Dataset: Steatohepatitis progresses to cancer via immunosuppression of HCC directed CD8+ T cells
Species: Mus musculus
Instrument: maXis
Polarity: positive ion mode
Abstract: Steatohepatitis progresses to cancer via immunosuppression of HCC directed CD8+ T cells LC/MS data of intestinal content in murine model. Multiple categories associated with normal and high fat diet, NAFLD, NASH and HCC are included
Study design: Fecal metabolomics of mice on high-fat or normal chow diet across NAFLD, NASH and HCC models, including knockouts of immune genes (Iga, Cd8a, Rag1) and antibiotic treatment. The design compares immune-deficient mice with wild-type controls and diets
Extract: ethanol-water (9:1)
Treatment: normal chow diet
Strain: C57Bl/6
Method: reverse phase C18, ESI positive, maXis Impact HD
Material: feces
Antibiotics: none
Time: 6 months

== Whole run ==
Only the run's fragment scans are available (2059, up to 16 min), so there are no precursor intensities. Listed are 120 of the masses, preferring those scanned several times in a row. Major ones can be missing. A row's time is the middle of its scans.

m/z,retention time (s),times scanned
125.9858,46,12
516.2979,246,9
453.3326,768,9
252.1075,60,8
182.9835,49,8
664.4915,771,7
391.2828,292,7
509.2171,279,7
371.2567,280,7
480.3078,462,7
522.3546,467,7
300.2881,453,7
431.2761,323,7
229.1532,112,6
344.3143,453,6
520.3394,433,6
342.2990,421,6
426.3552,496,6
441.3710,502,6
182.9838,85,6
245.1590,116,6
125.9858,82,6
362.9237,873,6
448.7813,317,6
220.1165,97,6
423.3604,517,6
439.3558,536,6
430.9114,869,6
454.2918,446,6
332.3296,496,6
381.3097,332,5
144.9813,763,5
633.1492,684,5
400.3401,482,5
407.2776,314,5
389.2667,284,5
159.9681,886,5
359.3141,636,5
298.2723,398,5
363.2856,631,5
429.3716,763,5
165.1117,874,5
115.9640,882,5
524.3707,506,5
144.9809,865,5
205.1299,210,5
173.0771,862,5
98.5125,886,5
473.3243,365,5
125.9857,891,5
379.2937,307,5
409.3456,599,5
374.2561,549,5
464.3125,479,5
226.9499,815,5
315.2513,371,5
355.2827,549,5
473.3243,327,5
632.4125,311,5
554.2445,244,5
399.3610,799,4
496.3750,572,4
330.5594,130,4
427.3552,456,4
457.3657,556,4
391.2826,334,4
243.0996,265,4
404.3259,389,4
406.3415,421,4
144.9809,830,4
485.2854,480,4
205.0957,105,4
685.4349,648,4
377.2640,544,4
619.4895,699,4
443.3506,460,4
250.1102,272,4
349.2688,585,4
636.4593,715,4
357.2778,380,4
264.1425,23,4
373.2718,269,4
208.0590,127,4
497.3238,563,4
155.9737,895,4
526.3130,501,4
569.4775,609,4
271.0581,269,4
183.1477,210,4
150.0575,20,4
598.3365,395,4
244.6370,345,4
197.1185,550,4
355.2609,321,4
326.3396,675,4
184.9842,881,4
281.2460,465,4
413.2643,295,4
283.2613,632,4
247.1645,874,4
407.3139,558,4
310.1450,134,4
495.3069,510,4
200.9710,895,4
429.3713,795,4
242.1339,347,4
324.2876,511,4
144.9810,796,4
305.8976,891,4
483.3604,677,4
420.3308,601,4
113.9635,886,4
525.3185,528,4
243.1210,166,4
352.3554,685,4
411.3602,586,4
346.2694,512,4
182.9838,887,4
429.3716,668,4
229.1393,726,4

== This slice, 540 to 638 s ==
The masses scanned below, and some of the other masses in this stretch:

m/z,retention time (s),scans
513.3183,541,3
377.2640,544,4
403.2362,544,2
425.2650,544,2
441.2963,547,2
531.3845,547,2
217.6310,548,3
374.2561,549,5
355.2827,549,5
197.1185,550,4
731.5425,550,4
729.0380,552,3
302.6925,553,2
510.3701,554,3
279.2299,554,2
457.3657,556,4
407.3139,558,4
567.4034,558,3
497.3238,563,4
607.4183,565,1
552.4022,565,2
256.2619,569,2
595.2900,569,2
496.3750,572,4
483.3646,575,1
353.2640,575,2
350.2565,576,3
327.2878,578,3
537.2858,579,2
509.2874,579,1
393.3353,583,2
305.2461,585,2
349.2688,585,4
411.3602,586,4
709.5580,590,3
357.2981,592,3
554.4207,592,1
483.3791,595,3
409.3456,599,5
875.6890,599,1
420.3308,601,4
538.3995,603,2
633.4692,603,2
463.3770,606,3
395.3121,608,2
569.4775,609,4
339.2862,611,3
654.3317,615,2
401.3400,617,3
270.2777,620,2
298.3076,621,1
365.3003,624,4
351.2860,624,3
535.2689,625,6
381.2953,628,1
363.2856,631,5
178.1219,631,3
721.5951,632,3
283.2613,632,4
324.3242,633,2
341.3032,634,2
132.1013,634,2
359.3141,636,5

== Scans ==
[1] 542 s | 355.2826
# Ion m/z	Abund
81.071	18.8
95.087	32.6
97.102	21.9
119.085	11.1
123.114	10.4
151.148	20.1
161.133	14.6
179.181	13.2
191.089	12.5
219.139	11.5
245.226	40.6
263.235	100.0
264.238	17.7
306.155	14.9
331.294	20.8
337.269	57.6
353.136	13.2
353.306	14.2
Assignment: Likely the lipid MG 18:2 (C21H38O4, [M+H]+).

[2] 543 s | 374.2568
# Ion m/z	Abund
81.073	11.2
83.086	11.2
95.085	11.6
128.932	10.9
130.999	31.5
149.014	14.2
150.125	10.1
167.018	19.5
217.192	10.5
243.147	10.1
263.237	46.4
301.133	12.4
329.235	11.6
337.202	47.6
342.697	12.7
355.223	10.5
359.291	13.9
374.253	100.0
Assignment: Precursor loses CH3NO to 329.235. Low-mass fragments fit 95.085 C7H11+, 83.086 C6H11+. No formula scored well. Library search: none.

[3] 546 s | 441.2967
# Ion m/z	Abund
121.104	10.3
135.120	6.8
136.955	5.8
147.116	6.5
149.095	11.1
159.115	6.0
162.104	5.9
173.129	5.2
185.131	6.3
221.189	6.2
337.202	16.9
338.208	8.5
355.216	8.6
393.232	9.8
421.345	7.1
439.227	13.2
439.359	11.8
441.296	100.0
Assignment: Best ion formula, uncertain: C21H46O7P+. A better scan would help confirm this.

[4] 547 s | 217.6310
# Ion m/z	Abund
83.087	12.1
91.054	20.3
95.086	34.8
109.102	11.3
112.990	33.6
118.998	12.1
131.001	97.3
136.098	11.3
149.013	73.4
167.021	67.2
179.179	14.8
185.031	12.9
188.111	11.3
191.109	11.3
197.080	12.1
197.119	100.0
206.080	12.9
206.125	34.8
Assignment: No formula scored well. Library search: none.

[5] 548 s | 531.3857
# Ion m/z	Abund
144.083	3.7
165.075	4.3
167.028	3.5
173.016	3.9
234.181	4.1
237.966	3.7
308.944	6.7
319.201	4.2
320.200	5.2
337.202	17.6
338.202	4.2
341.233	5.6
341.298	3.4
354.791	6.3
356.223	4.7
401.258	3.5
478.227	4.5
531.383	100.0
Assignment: No formula scored well. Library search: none.

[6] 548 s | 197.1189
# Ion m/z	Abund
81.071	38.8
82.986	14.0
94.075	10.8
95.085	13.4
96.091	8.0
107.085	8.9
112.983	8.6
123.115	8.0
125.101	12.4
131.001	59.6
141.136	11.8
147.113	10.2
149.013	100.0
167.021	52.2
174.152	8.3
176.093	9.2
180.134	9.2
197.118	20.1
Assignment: Low-mass fragments fit 95.085 C7H11+, 81.071 C6H9+. No formula scored well. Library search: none.

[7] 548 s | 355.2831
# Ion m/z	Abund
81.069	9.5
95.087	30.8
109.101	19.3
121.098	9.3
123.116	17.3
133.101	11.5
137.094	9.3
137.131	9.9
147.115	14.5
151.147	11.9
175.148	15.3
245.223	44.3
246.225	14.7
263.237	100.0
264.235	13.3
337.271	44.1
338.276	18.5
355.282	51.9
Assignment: Ion formula C21H39O4+; adduct and structure open. A better scan would help confirm this.
Peaks: 355.282: C21H39O4+ precursor; 337.271: C21H37O3+; 263.237: C18H31O+; 175.148: C13H19+; 151.147: C11H19+; 133.101: C10H13+; 123.116: C9H15+; 109.101: C8H13+; 81.069: C6H9+

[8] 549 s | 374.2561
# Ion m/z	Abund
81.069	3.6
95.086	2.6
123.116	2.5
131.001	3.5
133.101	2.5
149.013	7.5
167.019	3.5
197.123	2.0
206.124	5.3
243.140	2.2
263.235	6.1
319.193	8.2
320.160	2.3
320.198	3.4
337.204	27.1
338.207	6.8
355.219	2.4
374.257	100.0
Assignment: Low-mass fragments fit 133.101 C10H13+, 123.116 C9H15+, 95.086 C7H11+, 81.069 C6H9+. No formula scored well. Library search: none.

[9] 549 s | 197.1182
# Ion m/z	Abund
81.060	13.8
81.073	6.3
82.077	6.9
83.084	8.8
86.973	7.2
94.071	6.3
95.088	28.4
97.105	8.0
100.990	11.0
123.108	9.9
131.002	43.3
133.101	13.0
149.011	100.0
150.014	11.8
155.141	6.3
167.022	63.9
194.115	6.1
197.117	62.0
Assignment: Low-mass fragments fit 133.101 C10H13+. No formula scored well. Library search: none.

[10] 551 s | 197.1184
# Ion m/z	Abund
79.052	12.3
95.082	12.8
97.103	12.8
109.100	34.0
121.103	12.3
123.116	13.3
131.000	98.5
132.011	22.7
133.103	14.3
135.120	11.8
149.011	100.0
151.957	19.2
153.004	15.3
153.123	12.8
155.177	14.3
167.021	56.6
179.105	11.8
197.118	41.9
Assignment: Precursor loses CH2O2 + H2O to 133.103. Low-mass fragments fit 123.116 C9H15+. No formula scored well. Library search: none.

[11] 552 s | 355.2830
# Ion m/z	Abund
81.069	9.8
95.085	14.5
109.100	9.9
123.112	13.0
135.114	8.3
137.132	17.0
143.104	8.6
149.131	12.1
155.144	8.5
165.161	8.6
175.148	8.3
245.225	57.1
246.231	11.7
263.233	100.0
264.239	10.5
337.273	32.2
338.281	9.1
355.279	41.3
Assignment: Ion formula C21H39O4+; adduct and structure open. A better scan would help confirm this.

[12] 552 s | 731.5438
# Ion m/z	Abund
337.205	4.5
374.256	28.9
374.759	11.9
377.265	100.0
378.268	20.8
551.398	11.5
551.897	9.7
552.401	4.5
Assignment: Appears at about the same time as scan 1, and together they fit one molecule, C21H38O4, as [M+H]+ there and [2M+Na]+ here. So this ion is probably C42H76NaO8+.
Peaks: 551.398: C32H55O7+; 377.265: C21H38NaO4+

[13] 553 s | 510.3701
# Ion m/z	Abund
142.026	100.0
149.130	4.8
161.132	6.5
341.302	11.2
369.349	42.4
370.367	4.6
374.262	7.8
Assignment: Likely CC(C)CCCC(C)C1CCC2C3CC=C4CC(OP(=O)(O)OCCN)CCC4(C)C3CCC12C or a close isomer (C29H52NO4P, [M+H]+). Likely class: Steroids and steroid derivatives.
Ranked candidates for C29H52NO4P [M+H]+: CC(C)CCCC(C)C1CCC2C3CC=C4CC(OP(=O)(O)OCCN)CCC4(C)C3CCC12C 0.34; not listed 0.66
Peaks: 369.349: C27H45+; 161.132: C12H17+; 142.026: C2H9NO4P+

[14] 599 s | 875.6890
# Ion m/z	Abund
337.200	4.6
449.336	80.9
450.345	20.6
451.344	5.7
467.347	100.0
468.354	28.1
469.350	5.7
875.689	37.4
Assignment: Best ion formula, uncertain: C58H92NaO4+. Another ion of the same compound would help confirm this.
Peaks: 875.689: C58H92NaO4+ precursor; 468.354: C29H49NaO3+•; 467.347: C29H48NaO3+; 450.345: C29H47NaO2+•

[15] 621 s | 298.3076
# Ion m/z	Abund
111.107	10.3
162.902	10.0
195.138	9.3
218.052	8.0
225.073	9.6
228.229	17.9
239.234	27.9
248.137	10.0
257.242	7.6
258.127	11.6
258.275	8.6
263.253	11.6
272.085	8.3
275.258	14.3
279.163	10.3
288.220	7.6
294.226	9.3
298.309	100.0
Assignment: Best ion formula, uncertain: C19H40NO+. A better scan would help confirm this. Some main peaks are unassigned, so the spectrum may be mixed.

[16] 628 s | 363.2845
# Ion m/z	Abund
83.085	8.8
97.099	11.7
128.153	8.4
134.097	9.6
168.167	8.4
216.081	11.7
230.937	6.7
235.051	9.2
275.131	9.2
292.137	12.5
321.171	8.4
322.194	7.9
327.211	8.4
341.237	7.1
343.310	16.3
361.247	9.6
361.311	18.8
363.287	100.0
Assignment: Best ion formula, uncertain: C21H40NaO3+. Another ion of the same compound would help confirm this.

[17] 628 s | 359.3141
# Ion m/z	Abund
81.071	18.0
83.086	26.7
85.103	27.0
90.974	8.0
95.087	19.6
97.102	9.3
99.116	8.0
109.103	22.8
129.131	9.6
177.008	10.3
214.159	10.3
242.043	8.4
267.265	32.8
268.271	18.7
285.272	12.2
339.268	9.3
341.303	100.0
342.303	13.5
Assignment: A weak lead: MG 18:0, C21H42O4, [M+H]+.

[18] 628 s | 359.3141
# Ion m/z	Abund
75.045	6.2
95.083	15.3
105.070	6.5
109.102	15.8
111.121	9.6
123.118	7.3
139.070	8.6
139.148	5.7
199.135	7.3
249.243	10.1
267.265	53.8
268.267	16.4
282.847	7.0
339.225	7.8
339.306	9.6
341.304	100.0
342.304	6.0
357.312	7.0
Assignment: A weak lead: MG 18:0, C21H42O4, [M+H]+.
Peaks: 341.304: C21H41O3+; 139.148: C10H19+; 123.118: C9H15+; 109.102: C8H13+; 105.070: C8H9+; 75.045: C3H7O2+

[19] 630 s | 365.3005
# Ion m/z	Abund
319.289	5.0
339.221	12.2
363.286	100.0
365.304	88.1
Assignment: Ion formula C21H42NaO3+; adduct and structure open. Another ion of the same compound would help confirm this.

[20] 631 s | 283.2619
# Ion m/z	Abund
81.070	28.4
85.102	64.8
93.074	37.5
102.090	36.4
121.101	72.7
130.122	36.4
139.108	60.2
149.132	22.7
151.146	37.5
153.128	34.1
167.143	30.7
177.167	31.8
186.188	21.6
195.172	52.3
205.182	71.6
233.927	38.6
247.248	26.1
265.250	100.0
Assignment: Ion formula C18H35O2+; adduct and structure open. Some main peaks are unassigned, so the spectrum may be mixed.

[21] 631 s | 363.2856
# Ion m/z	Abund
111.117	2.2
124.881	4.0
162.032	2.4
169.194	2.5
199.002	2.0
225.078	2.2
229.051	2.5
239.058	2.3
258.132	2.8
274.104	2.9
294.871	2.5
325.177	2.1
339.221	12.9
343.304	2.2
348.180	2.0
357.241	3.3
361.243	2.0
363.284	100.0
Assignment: Best ion formula, uncertain: C21H40NaO3+. Another ion of the same compound would help confirm this.

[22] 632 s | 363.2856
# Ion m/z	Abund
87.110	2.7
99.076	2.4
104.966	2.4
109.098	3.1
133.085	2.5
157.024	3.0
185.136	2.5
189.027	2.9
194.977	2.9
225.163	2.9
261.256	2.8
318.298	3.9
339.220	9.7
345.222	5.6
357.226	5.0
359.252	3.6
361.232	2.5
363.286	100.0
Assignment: Best ion formula, uncertain: C21H40NaO3+. Another ion of the same compound would help confirm this.

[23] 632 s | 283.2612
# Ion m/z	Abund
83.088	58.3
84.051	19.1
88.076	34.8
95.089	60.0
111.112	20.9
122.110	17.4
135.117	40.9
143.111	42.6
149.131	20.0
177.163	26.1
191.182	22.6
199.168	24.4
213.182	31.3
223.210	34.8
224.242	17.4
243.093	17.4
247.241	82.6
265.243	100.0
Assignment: C18H35O2+; most likely C18H34O2 as [M+H]+. No structure assigned. Some main peaks are unassigned, so the spectrum may be mixed.

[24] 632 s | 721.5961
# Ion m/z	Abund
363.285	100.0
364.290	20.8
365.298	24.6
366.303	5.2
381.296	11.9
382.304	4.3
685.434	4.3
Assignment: Best ion formula, uncertain: C44H81O7+. A better scan would help confirm this. Some main peaks are unassigned, so the spectrum may be mixed.

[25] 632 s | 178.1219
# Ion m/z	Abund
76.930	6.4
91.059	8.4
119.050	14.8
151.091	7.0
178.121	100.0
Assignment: Ion formula C11H16NO+; adduct and structure open.

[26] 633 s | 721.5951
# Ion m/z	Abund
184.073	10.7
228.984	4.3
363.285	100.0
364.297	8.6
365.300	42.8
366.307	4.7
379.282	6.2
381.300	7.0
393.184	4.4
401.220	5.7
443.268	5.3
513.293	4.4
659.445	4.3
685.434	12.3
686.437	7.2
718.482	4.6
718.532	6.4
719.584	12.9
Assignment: Best ion formula, uncertain: C44H81O7+. Some main peaks are unassigned, so the spectrum may be mixed.

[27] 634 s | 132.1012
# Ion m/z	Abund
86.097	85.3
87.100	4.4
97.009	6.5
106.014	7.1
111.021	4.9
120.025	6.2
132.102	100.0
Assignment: C6H14NO2+; most likely C6H13NO2 as [M+H]+. No structure assigned. Likely class: Carboxylic acids and derivatives. A better scan would help confirm this.
Ranked candidates for C6H13NO2 [M+H]+: Leucine, CC(C)CC(N)C(=O)O 0.47; Isoleucine, CCC(C)C(N)C(=O)O 0.06; not listed 0.47
Peaks: 132.102: C6H14NO2+ precursor; 86.097: C5H12N+

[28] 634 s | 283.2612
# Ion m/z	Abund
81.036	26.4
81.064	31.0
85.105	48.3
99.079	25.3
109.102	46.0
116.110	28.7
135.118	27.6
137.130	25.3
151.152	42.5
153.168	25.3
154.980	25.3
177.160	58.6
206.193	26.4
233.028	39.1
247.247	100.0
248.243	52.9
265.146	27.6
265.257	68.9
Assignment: Best ion formula, uncertain: C18H35O2+. Some main peaks are unassigned, so the spectrum may be mixed.

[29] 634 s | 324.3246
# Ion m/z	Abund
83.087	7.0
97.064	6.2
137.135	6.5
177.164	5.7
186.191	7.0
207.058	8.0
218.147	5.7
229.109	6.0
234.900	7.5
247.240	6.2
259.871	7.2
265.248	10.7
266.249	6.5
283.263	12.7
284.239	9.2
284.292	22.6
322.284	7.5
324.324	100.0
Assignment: Best ion formula, uncertain: C21H42NO+.

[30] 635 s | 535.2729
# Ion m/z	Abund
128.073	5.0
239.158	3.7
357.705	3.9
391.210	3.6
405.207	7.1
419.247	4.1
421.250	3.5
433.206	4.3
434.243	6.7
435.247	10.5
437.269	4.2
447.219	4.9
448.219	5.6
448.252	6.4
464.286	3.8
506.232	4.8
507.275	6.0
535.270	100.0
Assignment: No formula scored well. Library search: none.

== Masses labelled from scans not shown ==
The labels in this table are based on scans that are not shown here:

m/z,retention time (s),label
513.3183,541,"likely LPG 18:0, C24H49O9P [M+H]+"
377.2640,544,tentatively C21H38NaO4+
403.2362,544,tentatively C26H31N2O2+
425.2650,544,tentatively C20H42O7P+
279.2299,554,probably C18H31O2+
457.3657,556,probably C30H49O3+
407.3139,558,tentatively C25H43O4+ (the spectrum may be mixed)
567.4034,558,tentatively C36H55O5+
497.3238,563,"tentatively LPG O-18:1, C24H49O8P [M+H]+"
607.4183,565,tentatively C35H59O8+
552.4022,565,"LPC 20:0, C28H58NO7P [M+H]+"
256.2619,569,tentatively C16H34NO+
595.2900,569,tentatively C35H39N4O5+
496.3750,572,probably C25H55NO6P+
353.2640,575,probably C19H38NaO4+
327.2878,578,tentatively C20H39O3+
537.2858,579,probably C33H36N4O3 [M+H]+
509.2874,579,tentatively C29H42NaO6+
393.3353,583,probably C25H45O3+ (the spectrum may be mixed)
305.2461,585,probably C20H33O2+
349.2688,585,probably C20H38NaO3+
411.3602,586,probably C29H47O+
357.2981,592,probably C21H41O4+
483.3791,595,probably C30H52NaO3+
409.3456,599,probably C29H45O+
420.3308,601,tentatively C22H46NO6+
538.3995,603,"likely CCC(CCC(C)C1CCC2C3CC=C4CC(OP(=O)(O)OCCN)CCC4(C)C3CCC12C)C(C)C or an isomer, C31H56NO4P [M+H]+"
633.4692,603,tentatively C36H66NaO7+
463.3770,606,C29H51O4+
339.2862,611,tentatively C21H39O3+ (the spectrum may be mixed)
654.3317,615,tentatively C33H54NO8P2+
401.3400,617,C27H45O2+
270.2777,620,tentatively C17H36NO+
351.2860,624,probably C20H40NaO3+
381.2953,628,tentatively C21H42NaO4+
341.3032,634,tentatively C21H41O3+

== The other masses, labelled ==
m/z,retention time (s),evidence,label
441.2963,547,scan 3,tentatively C21H46O7P+
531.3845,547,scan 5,no label
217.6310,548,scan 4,no label
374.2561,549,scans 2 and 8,no label
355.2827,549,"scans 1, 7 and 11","likely MG 18:2, C21H38O4 [M+H]+"
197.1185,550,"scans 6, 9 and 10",no label
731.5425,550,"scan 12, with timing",probably [2M+Na]+ of the molecule that gives 355.2827 (likely MG 18:2)
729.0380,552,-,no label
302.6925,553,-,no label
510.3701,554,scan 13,"likely CC(C)CCCC(C)C1CCC2C3CC=C4CC(OP(=O)(O)OCCN)CCC4(C)C3CCC12C or an isomer, C29H52NO4P [M+H]+"
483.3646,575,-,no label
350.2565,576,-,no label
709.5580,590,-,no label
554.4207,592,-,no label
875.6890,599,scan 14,tentatively C58H92NaO4+
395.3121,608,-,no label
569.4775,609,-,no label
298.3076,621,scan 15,tentatively C19H40NO+ (the spectrum may be mixed)
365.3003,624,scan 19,probably C21H42NaO3+
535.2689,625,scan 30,no label
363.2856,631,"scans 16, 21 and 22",tentatively C21H40NaO3+
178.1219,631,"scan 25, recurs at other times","probably C11H16NO+ (perhaps background, or a peak's tail)"
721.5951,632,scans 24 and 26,tentatively C44H81O7+ (the spectrum may be mixed)
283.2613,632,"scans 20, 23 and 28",probably C18H34O2 [M+H]+ (the spectrum may be mixed)
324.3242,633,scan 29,tentatively C21H42NO+
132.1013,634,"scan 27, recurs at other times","probably C6H13NO2 [M+H]+ (perhaps background, or a peak's tail)"
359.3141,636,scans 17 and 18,"tentatively MG 18:0, C21H42O4 [M+H]+"

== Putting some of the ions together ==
- At 549 s, 2 masses probably come from one molecule, likely MG 18:2 (C21H38O4): 355.2827 [M+H]+ and 731.5425 [2M+Na]+.